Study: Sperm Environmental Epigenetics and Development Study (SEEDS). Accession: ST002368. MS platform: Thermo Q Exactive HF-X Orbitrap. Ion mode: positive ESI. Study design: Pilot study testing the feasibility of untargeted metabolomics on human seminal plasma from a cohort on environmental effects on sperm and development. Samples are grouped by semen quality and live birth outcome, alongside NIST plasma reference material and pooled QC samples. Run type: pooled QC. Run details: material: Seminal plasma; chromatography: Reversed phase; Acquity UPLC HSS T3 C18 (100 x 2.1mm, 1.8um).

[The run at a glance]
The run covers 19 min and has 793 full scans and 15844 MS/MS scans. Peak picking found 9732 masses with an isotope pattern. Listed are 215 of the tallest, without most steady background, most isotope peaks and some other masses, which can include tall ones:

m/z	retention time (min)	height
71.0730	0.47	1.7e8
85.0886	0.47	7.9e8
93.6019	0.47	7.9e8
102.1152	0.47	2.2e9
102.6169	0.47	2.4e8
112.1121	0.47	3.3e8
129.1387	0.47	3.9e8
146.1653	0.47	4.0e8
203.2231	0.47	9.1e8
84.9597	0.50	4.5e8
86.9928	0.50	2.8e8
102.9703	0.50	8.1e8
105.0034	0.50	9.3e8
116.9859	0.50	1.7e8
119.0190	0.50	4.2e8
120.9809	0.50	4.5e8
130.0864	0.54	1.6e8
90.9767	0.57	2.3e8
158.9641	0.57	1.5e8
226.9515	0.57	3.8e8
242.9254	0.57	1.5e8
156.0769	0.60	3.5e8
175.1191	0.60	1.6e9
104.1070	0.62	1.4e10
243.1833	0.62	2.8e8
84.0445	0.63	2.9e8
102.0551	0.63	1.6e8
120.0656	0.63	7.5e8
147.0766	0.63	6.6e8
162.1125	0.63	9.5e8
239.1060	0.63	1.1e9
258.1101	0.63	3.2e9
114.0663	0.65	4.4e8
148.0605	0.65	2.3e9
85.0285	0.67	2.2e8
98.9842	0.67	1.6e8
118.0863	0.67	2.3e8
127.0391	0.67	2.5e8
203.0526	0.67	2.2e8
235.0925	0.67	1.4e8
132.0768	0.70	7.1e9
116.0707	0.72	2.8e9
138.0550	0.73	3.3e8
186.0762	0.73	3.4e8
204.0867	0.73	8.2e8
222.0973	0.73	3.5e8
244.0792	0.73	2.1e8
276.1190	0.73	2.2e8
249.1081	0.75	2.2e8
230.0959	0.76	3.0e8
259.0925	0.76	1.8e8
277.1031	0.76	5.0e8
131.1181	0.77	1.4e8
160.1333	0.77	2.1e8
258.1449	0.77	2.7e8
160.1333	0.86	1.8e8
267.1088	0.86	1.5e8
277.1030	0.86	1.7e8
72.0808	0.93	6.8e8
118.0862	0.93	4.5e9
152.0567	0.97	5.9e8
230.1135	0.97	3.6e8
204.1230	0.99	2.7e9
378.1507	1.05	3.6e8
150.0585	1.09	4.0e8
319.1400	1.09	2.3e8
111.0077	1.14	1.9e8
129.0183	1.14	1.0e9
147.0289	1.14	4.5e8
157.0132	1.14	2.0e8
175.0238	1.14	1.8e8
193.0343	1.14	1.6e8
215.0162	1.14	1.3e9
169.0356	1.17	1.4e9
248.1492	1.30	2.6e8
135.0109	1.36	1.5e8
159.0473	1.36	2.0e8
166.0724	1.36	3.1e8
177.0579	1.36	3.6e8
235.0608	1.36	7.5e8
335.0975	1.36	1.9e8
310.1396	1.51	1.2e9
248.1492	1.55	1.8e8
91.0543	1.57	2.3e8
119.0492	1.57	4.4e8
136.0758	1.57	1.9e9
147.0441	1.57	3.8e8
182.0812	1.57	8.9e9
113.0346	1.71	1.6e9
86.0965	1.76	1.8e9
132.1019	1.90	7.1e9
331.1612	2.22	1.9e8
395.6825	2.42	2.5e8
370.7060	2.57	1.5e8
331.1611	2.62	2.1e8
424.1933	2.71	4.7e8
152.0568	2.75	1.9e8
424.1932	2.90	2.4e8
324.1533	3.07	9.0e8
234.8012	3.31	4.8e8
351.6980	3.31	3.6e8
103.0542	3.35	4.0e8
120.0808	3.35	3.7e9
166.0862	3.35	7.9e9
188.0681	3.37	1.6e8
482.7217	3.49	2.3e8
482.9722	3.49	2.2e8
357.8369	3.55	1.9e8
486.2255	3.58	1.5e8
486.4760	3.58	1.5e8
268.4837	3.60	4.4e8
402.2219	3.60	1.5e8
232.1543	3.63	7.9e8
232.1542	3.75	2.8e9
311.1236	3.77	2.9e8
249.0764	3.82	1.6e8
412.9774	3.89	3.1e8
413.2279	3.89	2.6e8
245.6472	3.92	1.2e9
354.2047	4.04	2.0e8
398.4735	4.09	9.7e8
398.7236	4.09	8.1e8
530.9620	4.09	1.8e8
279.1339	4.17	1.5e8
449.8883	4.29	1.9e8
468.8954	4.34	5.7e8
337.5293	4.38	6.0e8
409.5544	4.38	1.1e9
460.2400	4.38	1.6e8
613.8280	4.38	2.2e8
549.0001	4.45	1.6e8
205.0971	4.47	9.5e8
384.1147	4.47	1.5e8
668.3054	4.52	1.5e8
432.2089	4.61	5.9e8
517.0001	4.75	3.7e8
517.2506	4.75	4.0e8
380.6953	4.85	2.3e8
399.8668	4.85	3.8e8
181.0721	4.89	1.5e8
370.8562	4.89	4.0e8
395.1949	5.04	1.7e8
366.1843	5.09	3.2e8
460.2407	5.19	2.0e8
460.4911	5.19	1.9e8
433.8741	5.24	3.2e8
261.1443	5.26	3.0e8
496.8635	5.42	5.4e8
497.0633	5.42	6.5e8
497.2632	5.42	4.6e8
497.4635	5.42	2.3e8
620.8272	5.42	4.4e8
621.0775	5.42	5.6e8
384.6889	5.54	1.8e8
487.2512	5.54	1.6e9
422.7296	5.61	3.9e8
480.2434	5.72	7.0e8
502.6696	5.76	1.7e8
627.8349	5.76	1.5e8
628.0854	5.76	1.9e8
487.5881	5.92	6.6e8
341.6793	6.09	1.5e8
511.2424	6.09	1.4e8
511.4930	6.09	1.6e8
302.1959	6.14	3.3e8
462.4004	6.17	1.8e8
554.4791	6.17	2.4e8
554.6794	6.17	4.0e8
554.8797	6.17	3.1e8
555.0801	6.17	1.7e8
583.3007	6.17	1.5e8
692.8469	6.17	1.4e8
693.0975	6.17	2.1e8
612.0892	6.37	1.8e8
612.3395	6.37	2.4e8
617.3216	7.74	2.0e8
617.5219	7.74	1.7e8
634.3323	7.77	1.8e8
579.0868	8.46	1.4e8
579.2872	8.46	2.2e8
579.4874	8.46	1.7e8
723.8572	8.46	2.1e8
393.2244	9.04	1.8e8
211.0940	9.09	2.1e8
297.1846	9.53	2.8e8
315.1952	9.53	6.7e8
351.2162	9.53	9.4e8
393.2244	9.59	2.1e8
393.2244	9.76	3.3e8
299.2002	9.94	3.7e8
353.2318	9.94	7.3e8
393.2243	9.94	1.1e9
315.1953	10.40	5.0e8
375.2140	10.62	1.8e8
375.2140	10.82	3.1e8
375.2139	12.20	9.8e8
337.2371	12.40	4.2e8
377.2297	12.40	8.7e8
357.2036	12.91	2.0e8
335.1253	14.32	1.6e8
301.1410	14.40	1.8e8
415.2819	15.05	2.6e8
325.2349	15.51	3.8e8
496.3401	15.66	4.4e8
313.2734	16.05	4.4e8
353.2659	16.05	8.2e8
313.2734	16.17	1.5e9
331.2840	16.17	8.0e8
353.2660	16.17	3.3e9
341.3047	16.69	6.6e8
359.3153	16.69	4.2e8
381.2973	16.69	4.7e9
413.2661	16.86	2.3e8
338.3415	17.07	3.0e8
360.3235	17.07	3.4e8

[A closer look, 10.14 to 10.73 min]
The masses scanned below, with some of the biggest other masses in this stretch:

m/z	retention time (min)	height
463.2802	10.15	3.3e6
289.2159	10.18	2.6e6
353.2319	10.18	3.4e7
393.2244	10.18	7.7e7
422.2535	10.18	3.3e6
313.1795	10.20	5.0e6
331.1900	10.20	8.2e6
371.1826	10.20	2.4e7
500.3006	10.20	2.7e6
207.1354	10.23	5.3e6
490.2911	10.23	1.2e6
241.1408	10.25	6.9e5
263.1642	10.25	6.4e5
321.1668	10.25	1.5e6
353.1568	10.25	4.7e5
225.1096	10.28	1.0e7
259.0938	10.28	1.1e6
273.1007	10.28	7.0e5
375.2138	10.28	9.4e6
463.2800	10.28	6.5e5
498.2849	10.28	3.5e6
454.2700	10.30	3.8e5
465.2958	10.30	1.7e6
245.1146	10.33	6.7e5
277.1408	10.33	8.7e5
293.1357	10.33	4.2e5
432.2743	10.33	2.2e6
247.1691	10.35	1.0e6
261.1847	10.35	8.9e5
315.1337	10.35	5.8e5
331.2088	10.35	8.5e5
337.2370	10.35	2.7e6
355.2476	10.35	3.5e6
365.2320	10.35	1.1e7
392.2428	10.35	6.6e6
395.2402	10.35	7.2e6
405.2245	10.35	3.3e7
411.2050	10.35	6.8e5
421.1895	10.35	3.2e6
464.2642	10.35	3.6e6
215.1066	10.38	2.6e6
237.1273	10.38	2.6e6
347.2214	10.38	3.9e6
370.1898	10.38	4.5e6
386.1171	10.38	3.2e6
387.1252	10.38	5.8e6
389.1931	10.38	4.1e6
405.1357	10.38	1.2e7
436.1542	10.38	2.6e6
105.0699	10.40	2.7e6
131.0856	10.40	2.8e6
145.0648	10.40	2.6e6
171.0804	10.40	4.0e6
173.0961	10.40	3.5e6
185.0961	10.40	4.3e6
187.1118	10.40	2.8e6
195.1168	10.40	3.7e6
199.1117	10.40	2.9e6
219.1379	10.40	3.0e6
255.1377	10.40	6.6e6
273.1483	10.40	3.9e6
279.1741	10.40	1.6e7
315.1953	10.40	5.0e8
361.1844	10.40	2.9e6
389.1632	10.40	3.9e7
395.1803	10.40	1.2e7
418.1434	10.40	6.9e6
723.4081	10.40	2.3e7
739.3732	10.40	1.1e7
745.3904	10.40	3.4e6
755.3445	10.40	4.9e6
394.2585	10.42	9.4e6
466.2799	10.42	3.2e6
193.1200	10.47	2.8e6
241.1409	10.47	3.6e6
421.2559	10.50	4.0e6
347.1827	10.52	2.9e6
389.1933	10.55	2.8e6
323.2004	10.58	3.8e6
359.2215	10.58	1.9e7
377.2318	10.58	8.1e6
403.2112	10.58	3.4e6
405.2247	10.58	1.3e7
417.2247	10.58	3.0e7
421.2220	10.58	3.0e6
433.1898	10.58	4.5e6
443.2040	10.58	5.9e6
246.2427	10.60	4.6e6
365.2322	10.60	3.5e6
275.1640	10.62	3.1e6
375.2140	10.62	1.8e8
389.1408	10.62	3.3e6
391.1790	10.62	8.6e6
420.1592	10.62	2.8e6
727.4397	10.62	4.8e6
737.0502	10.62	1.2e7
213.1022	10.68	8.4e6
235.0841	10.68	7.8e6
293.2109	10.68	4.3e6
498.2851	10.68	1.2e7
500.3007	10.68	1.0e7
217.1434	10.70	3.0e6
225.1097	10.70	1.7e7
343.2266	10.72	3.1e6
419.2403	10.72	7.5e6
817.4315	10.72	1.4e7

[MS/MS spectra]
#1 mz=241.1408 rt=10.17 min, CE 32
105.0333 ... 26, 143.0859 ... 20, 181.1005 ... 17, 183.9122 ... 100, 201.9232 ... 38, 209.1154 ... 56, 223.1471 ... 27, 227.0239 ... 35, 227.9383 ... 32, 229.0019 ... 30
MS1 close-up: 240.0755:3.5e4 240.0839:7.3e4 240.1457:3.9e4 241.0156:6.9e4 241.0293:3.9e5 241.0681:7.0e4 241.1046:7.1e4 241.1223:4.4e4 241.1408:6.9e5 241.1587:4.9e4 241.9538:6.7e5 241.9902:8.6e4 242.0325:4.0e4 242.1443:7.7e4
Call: Losses from the precursor: CH4O to 209.1154.

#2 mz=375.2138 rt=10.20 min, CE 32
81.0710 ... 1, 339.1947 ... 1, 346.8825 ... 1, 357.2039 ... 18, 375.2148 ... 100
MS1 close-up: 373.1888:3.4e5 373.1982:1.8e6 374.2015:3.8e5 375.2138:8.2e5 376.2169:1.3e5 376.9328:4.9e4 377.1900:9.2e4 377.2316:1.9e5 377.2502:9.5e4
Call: Ion formula C20H32NaO5+; adduct and structure open. (p = 1.00).
Fragment ions:
375.2148 C20H32NaO5+ precursor
357.2039 C20H30NaO4+ (H2O lost)
Structure candidates for C20H32O5 [M+Na]+, most likely first:
PGI2, CCCCCC(O)C=CC1C(O)CC2OC(=CCCCC(=O)O)CC21 0.08
PGD2 (LMFA03010004), CCCCCC(O)C=CC1C(=O)CC(O)C1CC=CCCCC(=O)O 0.08
none of these 0.84

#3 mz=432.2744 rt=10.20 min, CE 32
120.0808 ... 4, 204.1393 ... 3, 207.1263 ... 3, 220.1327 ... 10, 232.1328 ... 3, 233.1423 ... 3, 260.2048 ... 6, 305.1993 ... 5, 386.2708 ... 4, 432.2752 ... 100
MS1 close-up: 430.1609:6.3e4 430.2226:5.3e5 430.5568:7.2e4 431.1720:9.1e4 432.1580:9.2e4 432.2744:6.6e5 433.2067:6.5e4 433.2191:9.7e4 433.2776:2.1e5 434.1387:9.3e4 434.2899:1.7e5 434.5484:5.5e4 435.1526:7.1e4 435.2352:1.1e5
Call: Tentative composition C25H38NO5+. (p = 0.81).
Fragment ions:
432.2752 C25H38NO5+ precursor
305.1993 C18H27NO3+•
232.1328 C14H18NO2+
220.1327 C13H18NO2+
207.1263 C12H17NO2+•
204.1393 C13H18NO+
120.0808 C8H10N+

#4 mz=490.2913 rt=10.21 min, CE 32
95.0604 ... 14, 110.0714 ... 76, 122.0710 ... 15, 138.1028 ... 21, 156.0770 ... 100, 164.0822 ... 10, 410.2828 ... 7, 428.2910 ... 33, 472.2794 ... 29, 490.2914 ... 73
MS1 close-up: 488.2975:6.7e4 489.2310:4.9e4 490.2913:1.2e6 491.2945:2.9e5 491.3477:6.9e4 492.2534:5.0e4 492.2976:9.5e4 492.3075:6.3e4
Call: Ion formula C26H40N3O6+; adduct and structure open. (p = 1.00).
Fragment ions:
490.2914 C26H40N3O6+ precursor
472.2794 C26H38N3O5+ (H2O lost)
428.2910 C25H38N3O3+ (CH2O3 lost)
164.0822 C8H10N3O+
156.0770 C6H10N3O2+
138.1028 C7H12N3+
122.0710 C6H8N3+
110.0714 C5H8N3+
95.0604 C5H7N2+
Structure candidates for C26H39N3O6 [M+H]+, most likely first:
O=C(CCCCCCC1C(=O)C=CC1C=CC(O)CCCCCO)NC(Cc1cnc[nH]1)C(=O)O (in silico) 0.13
CCCCCC(O)C=CC1C(=O)CC(=O)C1CCCCCCC(=O)NC(Cc1cnc[nH]1)C(=O)O (in silico) 0.05
CCCCCC(O)C=CC1C2CC(OO2)C1CC=CCCCC(=O)NC(Cc1cnc[nH]1)C(=O)O (in silico) 0.03
none of these 0.79

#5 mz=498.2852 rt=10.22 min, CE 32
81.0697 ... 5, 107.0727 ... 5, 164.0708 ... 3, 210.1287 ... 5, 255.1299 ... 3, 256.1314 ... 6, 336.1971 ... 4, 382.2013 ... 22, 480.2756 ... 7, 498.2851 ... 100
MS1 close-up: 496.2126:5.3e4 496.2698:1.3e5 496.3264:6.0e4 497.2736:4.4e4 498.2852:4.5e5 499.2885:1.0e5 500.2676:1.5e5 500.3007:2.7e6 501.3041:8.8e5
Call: Ion formula C29H40NO6+; adduct and structure open. (p = 0.98).
Fragment ions:
498.2851 C29H40NO6+ precursor
480.2756 C29H38NO5+ (H2O lost)
382.2013 C23H28NO4+ (C6H12O2 lost)
336.1971 C22H26NO2+ (C7H14O4 lost)
256.1314 C13H20O5+•
210.1287 C15H16N+
164.0708 C9H10NO2+
107.0727 C7H9N+•
81.0697 C6H9+

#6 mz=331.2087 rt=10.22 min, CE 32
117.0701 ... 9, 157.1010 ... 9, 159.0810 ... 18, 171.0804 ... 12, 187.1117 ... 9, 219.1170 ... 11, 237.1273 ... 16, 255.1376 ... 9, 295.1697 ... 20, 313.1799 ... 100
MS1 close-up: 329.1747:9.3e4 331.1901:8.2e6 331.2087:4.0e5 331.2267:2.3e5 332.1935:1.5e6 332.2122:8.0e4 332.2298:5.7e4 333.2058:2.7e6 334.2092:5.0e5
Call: Likely calcium adduct ion: CaC15H35N2OS+. (p = 0.51) The spectrum may be mixed.

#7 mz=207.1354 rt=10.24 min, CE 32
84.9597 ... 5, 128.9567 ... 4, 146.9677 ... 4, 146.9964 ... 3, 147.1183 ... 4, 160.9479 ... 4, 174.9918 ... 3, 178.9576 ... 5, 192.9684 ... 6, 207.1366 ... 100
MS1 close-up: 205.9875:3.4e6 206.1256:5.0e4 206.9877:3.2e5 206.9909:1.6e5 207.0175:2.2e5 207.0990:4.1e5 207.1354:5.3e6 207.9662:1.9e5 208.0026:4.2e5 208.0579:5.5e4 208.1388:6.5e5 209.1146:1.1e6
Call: Tentative composition C11H20NaO2+. Another ion of the same compound would help confirm this.

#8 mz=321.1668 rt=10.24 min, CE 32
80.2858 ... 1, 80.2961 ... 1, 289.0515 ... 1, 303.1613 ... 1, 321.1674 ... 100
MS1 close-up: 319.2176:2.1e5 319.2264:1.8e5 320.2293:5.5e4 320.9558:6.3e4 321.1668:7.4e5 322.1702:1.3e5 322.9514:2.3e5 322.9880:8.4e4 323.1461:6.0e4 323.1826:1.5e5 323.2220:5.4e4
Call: Tentative composition C16H26NaO5+. A better scan would help confirm this.

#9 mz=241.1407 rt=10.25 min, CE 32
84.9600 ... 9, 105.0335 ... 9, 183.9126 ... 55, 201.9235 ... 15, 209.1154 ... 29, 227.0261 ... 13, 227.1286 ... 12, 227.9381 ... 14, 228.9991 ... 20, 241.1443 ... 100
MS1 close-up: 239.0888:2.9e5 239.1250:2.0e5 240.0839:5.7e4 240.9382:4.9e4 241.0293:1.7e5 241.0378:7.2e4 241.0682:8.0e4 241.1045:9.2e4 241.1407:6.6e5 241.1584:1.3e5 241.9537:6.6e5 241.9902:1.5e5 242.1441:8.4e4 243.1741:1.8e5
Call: Losses from the precursor: CH4O to 209.1154.

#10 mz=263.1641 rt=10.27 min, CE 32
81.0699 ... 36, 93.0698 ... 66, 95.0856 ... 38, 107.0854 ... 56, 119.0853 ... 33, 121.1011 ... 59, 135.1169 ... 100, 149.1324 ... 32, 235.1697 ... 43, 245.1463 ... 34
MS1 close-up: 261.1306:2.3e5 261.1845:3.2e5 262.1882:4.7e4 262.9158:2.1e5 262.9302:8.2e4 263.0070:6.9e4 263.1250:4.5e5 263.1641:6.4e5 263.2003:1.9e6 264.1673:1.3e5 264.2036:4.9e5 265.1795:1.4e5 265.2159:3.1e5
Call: Ion formula C16H23O3+; adduct and structure open. (p = 1.00).
Fragment ions:
235.1697 C15H23O2+ (CO lost)
149.1324 C11H17+ (C5H6O3 lost)
135.1169 C10H15+ (C6H8O3 lost)
121.1011 C9H13+ (C7H10O3 lost)
119.0853 C9H11+ (C7H12O3 lost)
107.0854 C8H11+ (C8H12O3 lost)
95.0856 C7H11+ (C9H12O3 lost)
93.0698 C7H9+ (C9H14O3 lost)
81.0699 C6H9+ (C10H14O3 lost)

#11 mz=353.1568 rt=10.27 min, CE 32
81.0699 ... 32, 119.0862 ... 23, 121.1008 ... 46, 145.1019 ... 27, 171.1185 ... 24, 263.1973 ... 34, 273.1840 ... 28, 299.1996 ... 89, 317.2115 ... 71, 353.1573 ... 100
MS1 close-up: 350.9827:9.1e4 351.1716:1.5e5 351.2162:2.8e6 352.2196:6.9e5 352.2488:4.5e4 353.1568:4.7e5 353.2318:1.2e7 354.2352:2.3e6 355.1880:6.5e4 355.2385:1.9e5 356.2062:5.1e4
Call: By mass alone: 145.1019 C11H13+, 121.1008 C9H13+, 119.0862 C9H11+, 81.0699 C6H9+. The spectrum may be mixed.

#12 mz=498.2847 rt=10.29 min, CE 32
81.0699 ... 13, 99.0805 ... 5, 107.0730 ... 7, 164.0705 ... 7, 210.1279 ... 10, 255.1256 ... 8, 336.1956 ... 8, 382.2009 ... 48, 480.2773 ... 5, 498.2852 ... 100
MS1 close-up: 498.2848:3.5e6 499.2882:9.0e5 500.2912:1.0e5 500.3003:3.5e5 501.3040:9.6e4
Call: Ion formula C29H40NO6+; adduct and structure open. (p = 0.98).
Fragment ions:
498.2852 C29H40NO6+ precursor
382.2009 C23H28NO4+ (C6H12O2 lost)
336.1956 C22H26NO2+ (C7H14O4 lost)
255.1256 C16H17NO2+•
210.1279 C15H16N+
164.0705 C9H10NO2+
107.0730 C7H9N+•
99.0805 C6H11O+
81.0699 C6H9+

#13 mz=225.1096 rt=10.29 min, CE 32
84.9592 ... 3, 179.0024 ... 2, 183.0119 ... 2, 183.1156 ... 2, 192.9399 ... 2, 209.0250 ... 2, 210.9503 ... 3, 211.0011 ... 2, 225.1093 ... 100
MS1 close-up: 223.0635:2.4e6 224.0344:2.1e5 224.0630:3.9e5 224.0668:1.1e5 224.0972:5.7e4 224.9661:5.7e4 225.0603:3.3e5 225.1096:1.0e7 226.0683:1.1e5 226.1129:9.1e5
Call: Tentative composition C10H18NaO4+. Another ion of the same compound would help confirm this.

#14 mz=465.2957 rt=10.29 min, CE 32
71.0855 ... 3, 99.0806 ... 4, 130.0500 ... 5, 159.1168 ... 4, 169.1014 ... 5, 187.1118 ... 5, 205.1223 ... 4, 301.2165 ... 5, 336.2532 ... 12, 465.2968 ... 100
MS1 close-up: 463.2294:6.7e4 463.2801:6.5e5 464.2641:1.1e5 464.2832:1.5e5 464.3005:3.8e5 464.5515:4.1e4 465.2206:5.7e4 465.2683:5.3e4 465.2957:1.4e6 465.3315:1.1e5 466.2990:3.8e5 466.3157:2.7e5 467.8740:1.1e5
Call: Tentative composition C25H41N2O6+. (p = 0.81).
Fragment ions:
465.2968 C25H41N2O6+ precursor
336.2532 C20H34NO3+ (C5H7NO3 lost)
301.2165 C20H29O2+ (C5H12N2O4 lost)
205.1223 C13H17O2+
187.1118 C13H15O+
169.1014 C13H13+
159.1168 C12H15+
130.0500 C5H8NO3+
99.0806 C6H11O+
71.0855 C5H11+

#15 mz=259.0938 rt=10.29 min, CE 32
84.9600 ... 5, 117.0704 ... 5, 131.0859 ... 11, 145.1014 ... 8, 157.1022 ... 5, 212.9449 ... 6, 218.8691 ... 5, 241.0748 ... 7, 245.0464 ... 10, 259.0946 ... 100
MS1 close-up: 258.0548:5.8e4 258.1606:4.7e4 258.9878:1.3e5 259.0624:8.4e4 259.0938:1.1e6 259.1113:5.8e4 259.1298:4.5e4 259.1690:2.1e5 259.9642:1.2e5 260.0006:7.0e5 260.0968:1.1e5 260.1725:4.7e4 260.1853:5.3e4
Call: Ion formula C13H16NaO4+; adduct and structure open. Another ion of the same compound would help confirm this.

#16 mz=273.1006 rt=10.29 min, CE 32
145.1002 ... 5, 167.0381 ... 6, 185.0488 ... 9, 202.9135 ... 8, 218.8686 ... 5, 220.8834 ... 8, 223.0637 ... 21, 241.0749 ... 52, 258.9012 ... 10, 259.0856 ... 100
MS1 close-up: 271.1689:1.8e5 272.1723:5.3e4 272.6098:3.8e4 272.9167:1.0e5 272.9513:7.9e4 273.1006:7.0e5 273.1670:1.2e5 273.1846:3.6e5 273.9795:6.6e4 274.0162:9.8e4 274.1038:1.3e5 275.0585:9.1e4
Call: Likely metal adduct ion. (p = 0.54) The spectrum may be mixed.

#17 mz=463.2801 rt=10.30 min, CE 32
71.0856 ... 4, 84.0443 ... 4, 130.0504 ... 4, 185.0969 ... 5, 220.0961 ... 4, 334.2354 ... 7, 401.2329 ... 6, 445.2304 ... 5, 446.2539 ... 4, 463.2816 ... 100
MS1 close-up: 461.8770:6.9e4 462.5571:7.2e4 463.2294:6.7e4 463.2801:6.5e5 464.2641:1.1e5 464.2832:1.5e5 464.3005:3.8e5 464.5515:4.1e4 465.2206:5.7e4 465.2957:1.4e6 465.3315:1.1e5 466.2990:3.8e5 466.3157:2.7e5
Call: Tentative composition C25H39N2O6+. Another ion of the same compound would help confirm this. (p = 0.70).
Fragment ions:
463.2816 C25H39N2O6+ precursor
446.2539 C25H36NO6+ (NH3 lost)
401.2329 C24H33O5+ (CH6N2O lost)
220.0961 C12H14NO3+
185.0969 C13H13O+
130.0504 C5H8NO3+
84.0443 C4H6NO+
71.0856 C5H11+

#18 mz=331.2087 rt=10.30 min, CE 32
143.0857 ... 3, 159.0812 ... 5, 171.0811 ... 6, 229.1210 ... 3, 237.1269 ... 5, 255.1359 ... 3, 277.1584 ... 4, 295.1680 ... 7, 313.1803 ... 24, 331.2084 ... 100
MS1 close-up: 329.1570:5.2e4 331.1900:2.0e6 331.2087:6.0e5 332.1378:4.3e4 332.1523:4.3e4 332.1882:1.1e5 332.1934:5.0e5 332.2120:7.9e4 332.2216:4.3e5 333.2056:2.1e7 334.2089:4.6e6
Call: Likely calcium adduct ion: CaC15H35N2OS+. (p = 0.51) The spectrum may be mixed.

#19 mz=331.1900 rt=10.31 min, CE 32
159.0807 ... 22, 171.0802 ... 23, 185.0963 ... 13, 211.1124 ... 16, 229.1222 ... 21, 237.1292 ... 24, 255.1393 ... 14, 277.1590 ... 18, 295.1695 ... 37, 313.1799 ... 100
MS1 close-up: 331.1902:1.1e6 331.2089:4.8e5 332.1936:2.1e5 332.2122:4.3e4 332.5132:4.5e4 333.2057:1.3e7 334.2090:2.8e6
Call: Ion formula C20H27O4+; adduct and structure open. (p = 1.00).
Fragment ions:
313.1799 C20H25O3+ (H2O lost)
295.1695 C20H23O2+ (2 H2O lost)
277.1590 C20H21O+ (3 H2O lost)
229.1222 C15H17O2+ (C5H10O2 lost)
211.1124 C15H15O+ (C5H12O3 lost)
185.0963 C13H13O+ (C7H14O3 lost)
171.0802 C12H11O+ (C8H16O3 lost)
159.0807 C11H11O+ (C9H16O3 lost)

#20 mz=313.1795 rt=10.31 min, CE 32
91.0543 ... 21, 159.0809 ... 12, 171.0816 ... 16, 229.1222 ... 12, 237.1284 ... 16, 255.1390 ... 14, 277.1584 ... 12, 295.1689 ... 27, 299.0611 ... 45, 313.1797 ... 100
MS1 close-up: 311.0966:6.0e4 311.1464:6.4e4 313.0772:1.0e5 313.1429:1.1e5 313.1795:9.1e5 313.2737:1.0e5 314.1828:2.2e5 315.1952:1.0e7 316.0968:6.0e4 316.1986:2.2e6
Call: Losses from the precursor: H2O to 295.1689, 2 H2O to 277.1584. By mass alone: 91.0543 C7H7+. Commonly read as 91.0543 (benzyl or tropylium), though other structures fit.

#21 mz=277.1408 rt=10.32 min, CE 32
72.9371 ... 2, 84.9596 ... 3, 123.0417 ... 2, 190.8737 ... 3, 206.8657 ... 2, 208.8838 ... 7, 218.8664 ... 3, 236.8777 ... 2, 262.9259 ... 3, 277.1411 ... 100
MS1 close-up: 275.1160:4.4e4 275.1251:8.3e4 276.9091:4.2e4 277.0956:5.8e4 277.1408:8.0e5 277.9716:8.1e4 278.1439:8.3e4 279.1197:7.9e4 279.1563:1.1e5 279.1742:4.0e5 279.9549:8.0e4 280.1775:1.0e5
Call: Likely inorganic or metal-containing ion. (p = 0.80)

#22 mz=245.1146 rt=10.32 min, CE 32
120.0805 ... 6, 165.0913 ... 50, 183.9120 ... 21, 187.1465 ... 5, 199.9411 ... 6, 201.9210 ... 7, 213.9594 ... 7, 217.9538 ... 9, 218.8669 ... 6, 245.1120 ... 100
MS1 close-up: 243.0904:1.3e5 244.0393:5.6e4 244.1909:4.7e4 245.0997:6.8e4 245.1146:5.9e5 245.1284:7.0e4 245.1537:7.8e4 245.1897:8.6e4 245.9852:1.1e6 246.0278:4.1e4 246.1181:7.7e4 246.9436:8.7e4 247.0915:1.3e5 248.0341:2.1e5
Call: Likely inorganic or metal-containing ion. A better scan would help confirm this. (p = 0.78)

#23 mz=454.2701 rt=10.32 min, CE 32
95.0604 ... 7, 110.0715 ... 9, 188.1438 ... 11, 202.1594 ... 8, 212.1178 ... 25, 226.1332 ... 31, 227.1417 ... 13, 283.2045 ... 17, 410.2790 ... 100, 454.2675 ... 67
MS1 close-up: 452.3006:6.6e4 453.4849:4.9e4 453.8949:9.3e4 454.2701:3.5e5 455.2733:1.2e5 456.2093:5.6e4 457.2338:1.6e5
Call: Formula candidates: C26H36N3O4+, score 0.79. Top candidate: [M+H]+ of C26H35N3O4. Assuming C26H36N3O4+: assigned ions: 410.2790 C25H36N3O2+, 226.1332 C14H16N3+, 212.1178 C13H14N3+, 202.1594 C14H20N+, 188.1438 C13H18N+, 110.0715 C5H8N3+, 95.0604 C5H7N2+.

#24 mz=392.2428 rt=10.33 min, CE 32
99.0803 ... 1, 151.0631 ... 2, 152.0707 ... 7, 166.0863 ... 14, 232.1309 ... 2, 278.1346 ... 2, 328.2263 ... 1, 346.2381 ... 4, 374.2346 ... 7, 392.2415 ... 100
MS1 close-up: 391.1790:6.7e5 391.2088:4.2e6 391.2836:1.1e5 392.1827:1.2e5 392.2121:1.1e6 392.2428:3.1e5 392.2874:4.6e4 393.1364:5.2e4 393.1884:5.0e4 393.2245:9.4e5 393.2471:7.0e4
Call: Ion C22H34NO5+, likely [M+H]+ of C22H33NO5; structure open. (p = 0.89) The spectrum may be mixed.
Fragment ions:
392.2415 C22H34NO5+ precursor
346.2381 C21H32NO3+ (CH2O2 lost)
328.2263 C21H30NO2+ (CH2O2 + H2O lost)
166.0863 C9H12NO2+
152.0707 C8H10NO2+
151.0631 C8H9NO2+•
99.0803 C6H11O+

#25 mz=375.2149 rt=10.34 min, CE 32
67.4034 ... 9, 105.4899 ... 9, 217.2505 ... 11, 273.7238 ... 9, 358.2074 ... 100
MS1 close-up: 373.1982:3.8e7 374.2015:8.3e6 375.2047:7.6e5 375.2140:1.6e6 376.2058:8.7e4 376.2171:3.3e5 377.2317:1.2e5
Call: Ion formula C20H32NaO5+; adduct and structure open. A better scan would help confirm this. Some main peaks are unassigned, so the spectrum may be mixed.

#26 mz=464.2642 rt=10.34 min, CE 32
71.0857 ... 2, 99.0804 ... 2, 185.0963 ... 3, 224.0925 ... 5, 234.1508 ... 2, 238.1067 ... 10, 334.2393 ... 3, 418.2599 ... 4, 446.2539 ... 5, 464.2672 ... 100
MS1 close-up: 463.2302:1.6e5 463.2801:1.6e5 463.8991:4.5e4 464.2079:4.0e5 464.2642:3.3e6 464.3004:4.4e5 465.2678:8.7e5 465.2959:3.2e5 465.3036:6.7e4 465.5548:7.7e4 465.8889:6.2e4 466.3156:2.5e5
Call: Tentative composition C25H38NO7+. (p = 0.81).
Fragment ions:
464.2672 C25H38NO7+ precursor
446.2539 C25H36NO6+ (H2O lost)
418.2599 C24H36NO5+ (CH2O2 lost)
238.1067 C12H16NO4+
224.0925 C11H14NO4+
185.0963 C13H13O+
99.0804 C6H11O+
71.0857 C5H11+

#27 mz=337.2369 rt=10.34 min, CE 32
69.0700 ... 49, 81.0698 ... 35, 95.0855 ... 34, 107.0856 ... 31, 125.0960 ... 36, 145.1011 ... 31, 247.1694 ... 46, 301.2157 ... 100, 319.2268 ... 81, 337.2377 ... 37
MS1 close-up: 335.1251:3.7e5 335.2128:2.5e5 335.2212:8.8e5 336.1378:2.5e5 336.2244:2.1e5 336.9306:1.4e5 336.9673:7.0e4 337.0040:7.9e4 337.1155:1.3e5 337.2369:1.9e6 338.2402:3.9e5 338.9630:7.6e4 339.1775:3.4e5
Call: Ion formula C20H33O4+; adduct and structure open. (p = 1.00).
Fragment ions:
337.2377 C20H33O4+ precursor
319.2268 C20H31O3+ (H2O lost)
301.2157 C20H29O2+ (2 H2O lost)
247.1694 C16H23O2+ (C4H10O2 lost)
145.1011 C11H13+ (C9H20O4 lost)
125.0960 C8H13O+
107.0856 C8H11+
95.0855 C7H11+
81.0698 C6H9+
69.0700 C5H9+

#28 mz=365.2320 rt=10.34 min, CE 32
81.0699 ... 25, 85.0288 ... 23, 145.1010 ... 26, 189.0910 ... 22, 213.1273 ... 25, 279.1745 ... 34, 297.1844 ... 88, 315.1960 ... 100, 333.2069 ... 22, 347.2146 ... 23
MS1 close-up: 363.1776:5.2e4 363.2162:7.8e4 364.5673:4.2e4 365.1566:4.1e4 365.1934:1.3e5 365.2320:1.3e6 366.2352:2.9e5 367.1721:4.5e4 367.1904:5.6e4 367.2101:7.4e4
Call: Ion formula C21H33O5+; adduct and structure open. (p = 0.99).
Fragment ions:
333.2069 C20H29O4+ (CH4O lost)
315.1960 C20H27O3+
297.1844 C20H25O2+
279.1745 C20H23O+
189.0910 C12H13O2+ (C9H20O3 lost)
145.1010 C11H13+
85.0288 C4H5O2+
81.0699 C6H9+

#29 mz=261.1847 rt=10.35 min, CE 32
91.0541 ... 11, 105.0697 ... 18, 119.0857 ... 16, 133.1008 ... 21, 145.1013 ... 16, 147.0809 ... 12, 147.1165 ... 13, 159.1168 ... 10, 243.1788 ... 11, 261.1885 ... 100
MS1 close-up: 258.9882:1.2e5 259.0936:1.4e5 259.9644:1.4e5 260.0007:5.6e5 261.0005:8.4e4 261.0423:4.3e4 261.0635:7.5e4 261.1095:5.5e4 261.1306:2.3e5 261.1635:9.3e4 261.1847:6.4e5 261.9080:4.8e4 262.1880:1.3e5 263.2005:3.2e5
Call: Formula candidates: C17H25O2+, score 0.81. Assuming C17H25O2+: fragments: 159.1168 C12H15+, 147.1165 C11H15+, 147.0809 C10H11O+, 145.1013 C11H13+, 133.1008 C10H13+, 119.0857 C9H11+, 105.0697 C8H9+, 91.0541 C7H7+.

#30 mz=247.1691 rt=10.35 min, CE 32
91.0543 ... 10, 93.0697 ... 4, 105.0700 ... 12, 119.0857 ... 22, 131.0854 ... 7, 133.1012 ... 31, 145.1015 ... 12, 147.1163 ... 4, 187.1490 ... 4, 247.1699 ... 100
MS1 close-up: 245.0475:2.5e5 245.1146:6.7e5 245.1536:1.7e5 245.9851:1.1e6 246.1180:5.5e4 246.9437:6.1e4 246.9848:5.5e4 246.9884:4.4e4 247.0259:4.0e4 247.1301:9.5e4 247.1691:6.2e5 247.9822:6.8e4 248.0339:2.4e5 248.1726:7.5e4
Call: Elutes with scan 27, which has this ion among its fragments, so it may be a piece broken off in the ion source. Without that clue: Ion formula C16H23O2+; adduct and structure open. (p = 1.00).
Fragment ions:
247.1699 C16H23O2+ precursor
187.1490 C14H19+ (C2H4O2 lost)
147.1163 C11H15+ (C5H8O2 lost)
145.1015 C11H13+ (C5H10O2 lost)
133.1012 C10H13+ (C6H10O2 lost)
131.0854 C10H11+ (C6H12O2 lost)
119.0857 C9H11+ (C7H12O2 lost)
105.0700 C8H9+ (C8H14O2 lost)
93.0697 C7H9+ (C9H14O2 lost)
91.0543 C7H7+ (C9H16O2 lost)

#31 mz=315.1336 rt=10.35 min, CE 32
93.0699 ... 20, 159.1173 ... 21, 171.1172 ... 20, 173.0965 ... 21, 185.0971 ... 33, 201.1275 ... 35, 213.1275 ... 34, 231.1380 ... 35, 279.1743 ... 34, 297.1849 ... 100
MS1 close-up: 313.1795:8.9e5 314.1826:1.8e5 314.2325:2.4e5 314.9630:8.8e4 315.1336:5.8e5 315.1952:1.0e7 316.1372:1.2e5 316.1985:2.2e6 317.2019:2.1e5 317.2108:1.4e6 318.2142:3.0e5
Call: By mass alone: 171.1172 C13H15+, 159.1173 C12H15+, 93.0699 C7H9+. The spectrum may be mixed.

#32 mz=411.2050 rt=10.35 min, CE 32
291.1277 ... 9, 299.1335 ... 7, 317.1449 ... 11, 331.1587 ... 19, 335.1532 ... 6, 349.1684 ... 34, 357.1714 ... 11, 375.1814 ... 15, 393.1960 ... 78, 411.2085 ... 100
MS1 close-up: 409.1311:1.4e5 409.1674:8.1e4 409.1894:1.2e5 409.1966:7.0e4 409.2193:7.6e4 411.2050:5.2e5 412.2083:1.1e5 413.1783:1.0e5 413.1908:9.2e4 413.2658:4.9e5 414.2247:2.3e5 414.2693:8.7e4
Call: Unassigned.

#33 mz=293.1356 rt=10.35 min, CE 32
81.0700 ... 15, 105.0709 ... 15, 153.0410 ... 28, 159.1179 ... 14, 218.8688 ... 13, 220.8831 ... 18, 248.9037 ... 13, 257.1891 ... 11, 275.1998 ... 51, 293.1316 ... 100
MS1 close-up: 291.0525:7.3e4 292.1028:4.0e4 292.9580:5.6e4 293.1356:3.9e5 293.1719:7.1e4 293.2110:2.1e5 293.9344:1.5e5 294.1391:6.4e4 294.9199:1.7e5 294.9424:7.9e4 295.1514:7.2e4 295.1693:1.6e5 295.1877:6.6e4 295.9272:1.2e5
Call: Likely inorganic or metal-containing ion. A better scan would help confirm this. (p = 0.78)

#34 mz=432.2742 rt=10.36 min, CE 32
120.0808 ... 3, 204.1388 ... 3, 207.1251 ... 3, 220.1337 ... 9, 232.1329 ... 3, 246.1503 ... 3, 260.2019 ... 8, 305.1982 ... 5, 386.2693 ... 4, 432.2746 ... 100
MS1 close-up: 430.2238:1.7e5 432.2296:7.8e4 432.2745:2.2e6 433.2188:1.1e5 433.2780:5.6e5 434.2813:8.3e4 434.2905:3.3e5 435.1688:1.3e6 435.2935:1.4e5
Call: Tentative composition C25H38NO5+. (p = 0.81).
Fragment ions:
432.2746 C25H38NO5+ precursor
386.2693 C24H36NO3+ (CH2O2 lost)
305.1982 C18H27NO3+•
260.2019 C17H26NO+ (C8H12O4 lost)
232.1329 C14H18NO2+
220.1337 C13H18NO2+
207.1251 C12H17NO2+•
204.1388 C13H18NO+
120.0808 C8H10N+

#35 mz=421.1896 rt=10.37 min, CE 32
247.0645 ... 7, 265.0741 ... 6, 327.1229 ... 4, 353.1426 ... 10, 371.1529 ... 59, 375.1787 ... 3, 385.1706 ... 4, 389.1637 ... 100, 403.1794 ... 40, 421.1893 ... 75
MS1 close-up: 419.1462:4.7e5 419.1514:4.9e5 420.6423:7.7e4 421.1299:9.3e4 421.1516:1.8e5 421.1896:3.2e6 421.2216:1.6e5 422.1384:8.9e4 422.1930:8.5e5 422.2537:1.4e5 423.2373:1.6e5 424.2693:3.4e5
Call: Losses from the precursor: H2O to 403.1794, CH4O to 389.1637.

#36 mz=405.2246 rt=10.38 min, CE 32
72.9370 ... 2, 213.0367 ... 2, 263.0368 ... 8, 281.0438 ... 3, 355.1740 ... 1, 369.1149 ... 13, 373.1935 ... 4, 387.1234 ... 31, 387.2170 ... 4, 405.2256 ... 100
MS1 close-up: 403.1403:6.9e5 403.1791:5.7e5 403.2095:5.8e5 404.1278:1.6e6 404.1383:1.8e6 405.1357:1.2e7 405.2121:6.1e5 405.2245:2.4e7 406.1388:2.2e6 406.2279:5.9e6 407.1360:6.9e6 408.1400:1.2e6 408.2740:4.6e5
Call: Ion formula C21H34NaO6+; adduct and structure open. A better scan would help confirm this.

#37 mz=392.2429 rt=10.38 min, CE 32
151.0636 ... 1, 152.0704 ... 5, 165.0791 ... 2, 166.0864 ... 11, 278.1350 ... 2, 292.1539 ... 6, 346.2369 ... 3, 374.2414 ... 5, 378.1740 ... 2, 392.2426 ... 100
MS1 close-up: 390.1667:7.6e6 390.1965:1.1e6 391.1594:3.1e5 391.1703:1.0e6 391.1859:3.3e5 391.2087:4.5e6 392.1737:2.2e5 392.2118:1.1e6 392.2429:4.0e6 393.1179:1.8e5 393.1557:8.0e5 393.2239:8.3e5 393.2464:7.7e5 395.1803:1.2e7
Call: Ion formula C22H34NO5+; adduct and structure open. (p = 0.99).
Fragment ions:
392.2426 C22H34NO5+ precursor
346.2369 C21H32NO3+ (CH2O2 lost)
292.1539 C16H22NO4+ (C6H12O lost)
166.0864 C9H12NO2+
165.0791 C9H11NO2+•
152.0704 C8H10NO2+
151.0636 C8H9NO2+•

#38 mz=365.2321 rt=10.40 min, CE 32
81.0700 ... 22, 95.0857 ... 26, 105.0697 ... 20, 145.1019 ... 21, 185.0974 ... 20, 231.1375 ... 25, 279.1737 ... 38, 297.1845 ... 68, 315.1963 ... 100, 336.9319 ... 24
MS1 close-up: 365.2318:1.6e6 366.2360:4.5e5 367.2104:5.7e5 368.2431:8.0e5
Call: Ion formula C21H33O5+; adduct and structure open. (p = 0.99).
Fragment ions:
315.1963 C20H27O3+
297.1845 C20H25O2+
279.1737 C20H23O+
231.1375 C15H19O2+ (C6H14O3 lost)
145.1019 C11H13+
105.0697 C8H9+
95.0857 C7H11+
81.0700 C6H9+

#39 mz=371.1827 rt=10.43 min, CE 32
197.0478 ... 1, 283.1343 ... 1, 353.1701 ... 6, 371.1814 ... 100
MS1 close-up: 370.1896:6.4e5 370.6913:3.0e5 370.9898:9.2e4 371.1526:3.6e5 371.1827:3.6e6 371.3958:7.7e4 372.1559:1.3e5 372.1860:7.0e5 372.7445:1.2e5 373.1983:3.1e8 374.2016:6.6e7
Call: Ion formula C20H28NaO5+; adduct and structure open. A better scan would help confirm this.

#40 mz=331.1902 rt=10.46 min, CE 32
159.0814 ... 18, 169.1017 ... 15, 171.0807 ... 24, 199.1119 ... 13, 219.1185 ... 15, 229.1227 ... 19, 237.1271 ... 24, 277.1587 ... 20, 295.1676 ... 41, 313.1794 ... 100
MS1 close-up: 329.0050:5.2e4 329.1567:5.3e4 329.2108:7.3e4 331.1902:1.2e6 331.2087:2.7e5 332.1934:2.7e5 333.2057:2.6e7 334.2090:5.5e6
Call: Ion formula C20H27O4+; adduct and structure open. (p = 1.00).
Fragment ions:
313.1794 C20H25O3+ (H2O lost)
277.1587 C20H21O+ (3 H2O lost)
237.1271 C17H17O+
229.1227 C15H17O2+ (C5H10O2 lost)
199.1119 C14H15O+ (C6H12O3 lost)
171.0807 C12H11O+ (C8H16O3 lost)
169.1017 C13H13+ (C7H14O4 lost)
159.0814 C11H11O+ (C9H16O3 lost)

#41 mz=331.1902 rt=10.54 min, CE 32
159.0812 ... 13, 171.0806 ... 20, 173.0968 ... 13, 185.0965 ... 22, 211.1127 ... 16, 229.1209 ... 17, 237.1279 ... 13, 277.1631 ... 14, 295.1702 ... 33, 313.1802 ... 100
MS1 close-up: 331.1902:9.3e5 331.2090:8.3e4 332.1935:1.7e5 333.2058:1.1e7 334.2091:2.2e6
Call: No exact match. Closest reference: Prostaglandin E2, CCCCCC(O)C=CC1C(O)CC(=O)C1CC=CCCCC(=O)O ([M+H-2H2O]+ 317.2111), shifted by +13.9793 (+O -H2). Ion formula C20H27O4+. Treat the relationship as a lead only.
Fragment ions:
313.1802 C20H25O3+ (H2O lost)
295.1702 C20H23O2+ (2 H2O lost)
211.1127 C15H15O+ (C5H12O3 lost)
185.0965 C13H13O+ (C7H14O3 lost)
173.0968 C12H13O+ (C8H14O3 lost)
171.0806 C12H11O+ (C8H16O3 lost)
159.0812 C11H11O+ (C9H16O3 lost)

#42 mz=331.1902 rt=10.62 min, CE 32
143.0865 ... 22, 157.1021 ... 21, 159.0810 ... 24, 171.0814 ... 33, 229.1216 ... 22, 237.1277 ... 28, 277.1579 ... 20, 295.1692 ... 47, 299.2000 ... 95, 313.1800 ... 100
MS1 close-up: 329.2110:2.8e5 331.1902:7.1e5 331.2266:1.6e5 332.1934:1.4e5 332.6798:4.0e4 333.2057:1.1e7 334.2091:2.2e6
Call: Ion formula C20H27O4+; adduct and structure open. (p = 1.00).
Fragment ions:
313.1800 C20H25O3+ (H2O lost)
295.1692 C20H23O2+ (2 H2O lost)
277.1579 C20H21O+ (3 H2O lost)
237.1277 C17H17O+
229.1216 C15H17O2+ (C5H10O2 lost)
171.0814 C12H11O+ (C8H16O3 lost)
159.0810 C11H11O+ (C9H16O3 lost)
157.1021 C12H13+ (C8H14O4 lost)
143.0865 C11H11+ (C9H16O4 lost)

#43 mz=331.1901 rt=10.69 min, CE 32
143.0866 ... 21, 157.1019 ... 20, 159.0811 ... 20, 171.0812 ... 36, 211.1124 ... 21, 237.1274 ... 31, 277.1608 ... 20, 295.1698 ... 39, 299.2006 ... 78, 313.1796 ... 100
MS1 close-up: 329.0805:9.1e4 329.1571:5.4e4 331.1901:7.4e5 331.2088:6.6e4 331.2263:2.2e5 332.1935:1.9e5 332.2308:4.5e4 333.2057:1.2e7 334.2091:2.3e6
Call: Ion formula C20H27O4+; adduct and structure open. (p = 1.00).
Fragment ions:
313.1796 C20H25O3+ (H2O lost)
295.1698 C20H23O2+ (2 H2O lost)
237.1274 C17H17O+
211.1124 C15H15O+ (C5H12O3 lost)
171.0812 C12H11O+ (C8H16O3 lost)
159.0811 C11H11O+ (C9H16O3 lost)
157.1019 C12H13+ (C8H14O4 lost)

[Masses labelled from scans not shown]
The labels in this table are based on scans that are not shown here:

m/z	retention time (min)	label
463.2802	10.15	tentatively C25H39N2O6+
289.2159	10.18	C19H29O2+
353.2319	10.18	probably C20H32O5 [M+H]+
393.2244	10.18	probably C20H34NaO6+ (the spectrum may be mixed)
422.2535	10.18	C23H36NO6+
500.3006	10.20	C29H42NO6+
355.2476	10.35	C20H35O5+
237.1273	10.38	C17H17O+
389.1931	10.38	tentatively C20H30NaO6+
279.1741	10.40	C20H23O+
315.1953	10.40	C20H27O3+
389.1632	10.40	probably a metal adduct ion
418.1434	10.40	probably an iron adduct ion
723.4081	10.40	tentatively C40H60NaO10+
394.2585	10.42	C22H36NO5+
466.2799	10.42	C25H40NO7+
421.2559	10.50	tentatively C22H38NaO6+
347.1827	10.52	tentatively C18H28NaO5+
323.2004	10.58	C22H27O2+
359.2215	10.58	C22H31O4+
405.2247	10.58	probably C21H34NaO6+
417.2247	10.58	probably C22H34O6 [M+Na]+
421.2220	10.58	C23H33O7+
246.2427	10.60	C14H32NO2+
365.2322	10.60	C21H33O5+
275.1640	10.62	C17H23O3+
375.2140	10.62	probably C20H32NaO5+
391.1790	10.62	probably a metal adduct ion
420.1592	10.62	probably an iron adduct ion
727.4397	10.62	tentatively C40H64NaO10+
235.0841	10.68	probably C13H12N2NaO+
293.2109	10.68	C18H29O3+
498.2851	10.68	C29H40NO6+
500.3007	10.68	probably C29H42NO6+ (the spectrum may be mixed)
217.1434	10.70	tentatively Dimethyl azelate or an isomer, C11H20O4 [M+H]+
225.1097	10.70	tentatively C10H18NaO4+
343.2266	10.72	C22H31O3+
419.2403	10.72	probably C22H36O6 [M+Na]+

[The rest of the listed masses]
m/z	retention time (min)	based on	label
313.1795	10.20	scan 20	unlabelled
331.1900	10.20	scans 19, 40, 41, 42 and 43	C20H27O4+
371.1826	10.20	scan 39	probably C20H28NaO5+
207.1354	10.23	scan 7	tentatively C11H20NaO2+
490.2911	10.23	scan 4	C26H40N3O6+
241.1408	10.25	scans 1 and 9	unlabelled
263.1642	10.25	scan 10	C16H23O3+
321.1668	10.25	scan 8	tentatively C16H26NaO5+
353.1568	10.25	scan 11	unlabelled
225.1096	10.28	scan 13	tentatively C10H18NaO4+
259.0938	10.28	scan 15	probably C13H16NaO4+
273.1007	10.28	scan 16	probably a metal adduct ion
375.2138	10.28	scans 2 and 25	C20H32NaO5+
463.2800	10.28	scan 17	tentatively C25H39N2O6+
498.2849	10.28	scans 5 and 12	C29H40NO6+
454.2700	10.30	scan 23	unlabelled
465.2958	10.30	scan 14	tentatively C25H41N2O6+
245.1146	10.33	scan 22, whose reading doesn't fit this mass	unlabelled
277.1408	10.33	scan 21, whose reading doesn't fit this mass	unlabelled
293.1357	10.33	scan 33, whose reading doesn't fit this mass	unlabelled
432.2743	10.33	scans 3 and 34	tentatively C25H38NO5+
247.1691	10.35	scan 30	C16H23O2+
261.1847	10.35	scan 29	unlabelled
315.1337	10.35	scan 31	unlabelled
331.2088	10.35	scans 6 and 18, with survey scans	probably an isotope peak of 329.2108
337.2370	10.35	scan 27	C20H33O4+
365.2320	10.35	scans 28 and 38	C21H33O5+
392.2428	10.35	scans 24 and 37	probably C22H33NO5 [M+H]+ (the spectrum may be mixed)
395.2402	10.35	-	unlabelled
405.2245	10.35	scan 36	probably C21H34NaO6+
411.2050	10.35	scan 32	unlabelled
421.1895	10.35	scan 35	unlabelled
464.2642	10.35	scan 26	tentatively C25H38NO7+
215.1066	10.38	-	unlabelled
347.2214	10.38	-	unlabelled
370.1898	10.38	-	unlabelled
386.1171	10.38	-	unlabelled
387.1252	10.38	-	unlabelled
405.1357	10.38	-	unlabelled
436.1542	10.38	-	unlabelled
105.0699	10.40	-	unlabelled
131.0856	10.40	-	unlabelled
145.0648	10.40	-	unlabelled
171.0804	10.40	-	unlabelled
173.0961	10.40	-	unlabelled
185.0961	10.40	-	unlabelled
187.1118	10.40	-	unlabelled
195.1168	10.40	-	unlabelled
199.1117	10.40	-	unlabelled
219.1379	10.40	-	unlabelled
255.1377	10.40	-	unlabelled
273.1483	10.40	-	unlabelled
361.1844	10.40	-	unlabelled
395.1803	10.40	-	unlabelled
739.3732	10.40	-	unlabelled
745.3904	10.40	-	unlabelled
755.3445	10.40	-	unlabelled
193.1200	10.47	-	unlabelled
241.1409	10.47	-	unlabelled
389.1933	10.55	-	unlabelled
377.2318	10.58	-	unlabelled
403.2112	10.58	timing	probably [M+H-H2O]+ of the molecule that gives 421.2220 (C23H32O7)
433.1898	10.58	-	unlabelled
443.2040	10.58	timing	probably [M+Na]+ of the molecule that gives 421.2220 (C23H32O7)
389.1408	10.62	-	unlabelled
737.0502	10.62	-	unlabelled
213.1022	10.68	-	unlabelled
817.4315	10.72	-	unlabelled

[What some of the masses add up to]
- At 10.58 min, 3 masses probably come from one molecule, C23H32O7: 421.2220 [M+H]+, 443.2040 [M+Na]+ and 403.2112 [M+H-H2O]+.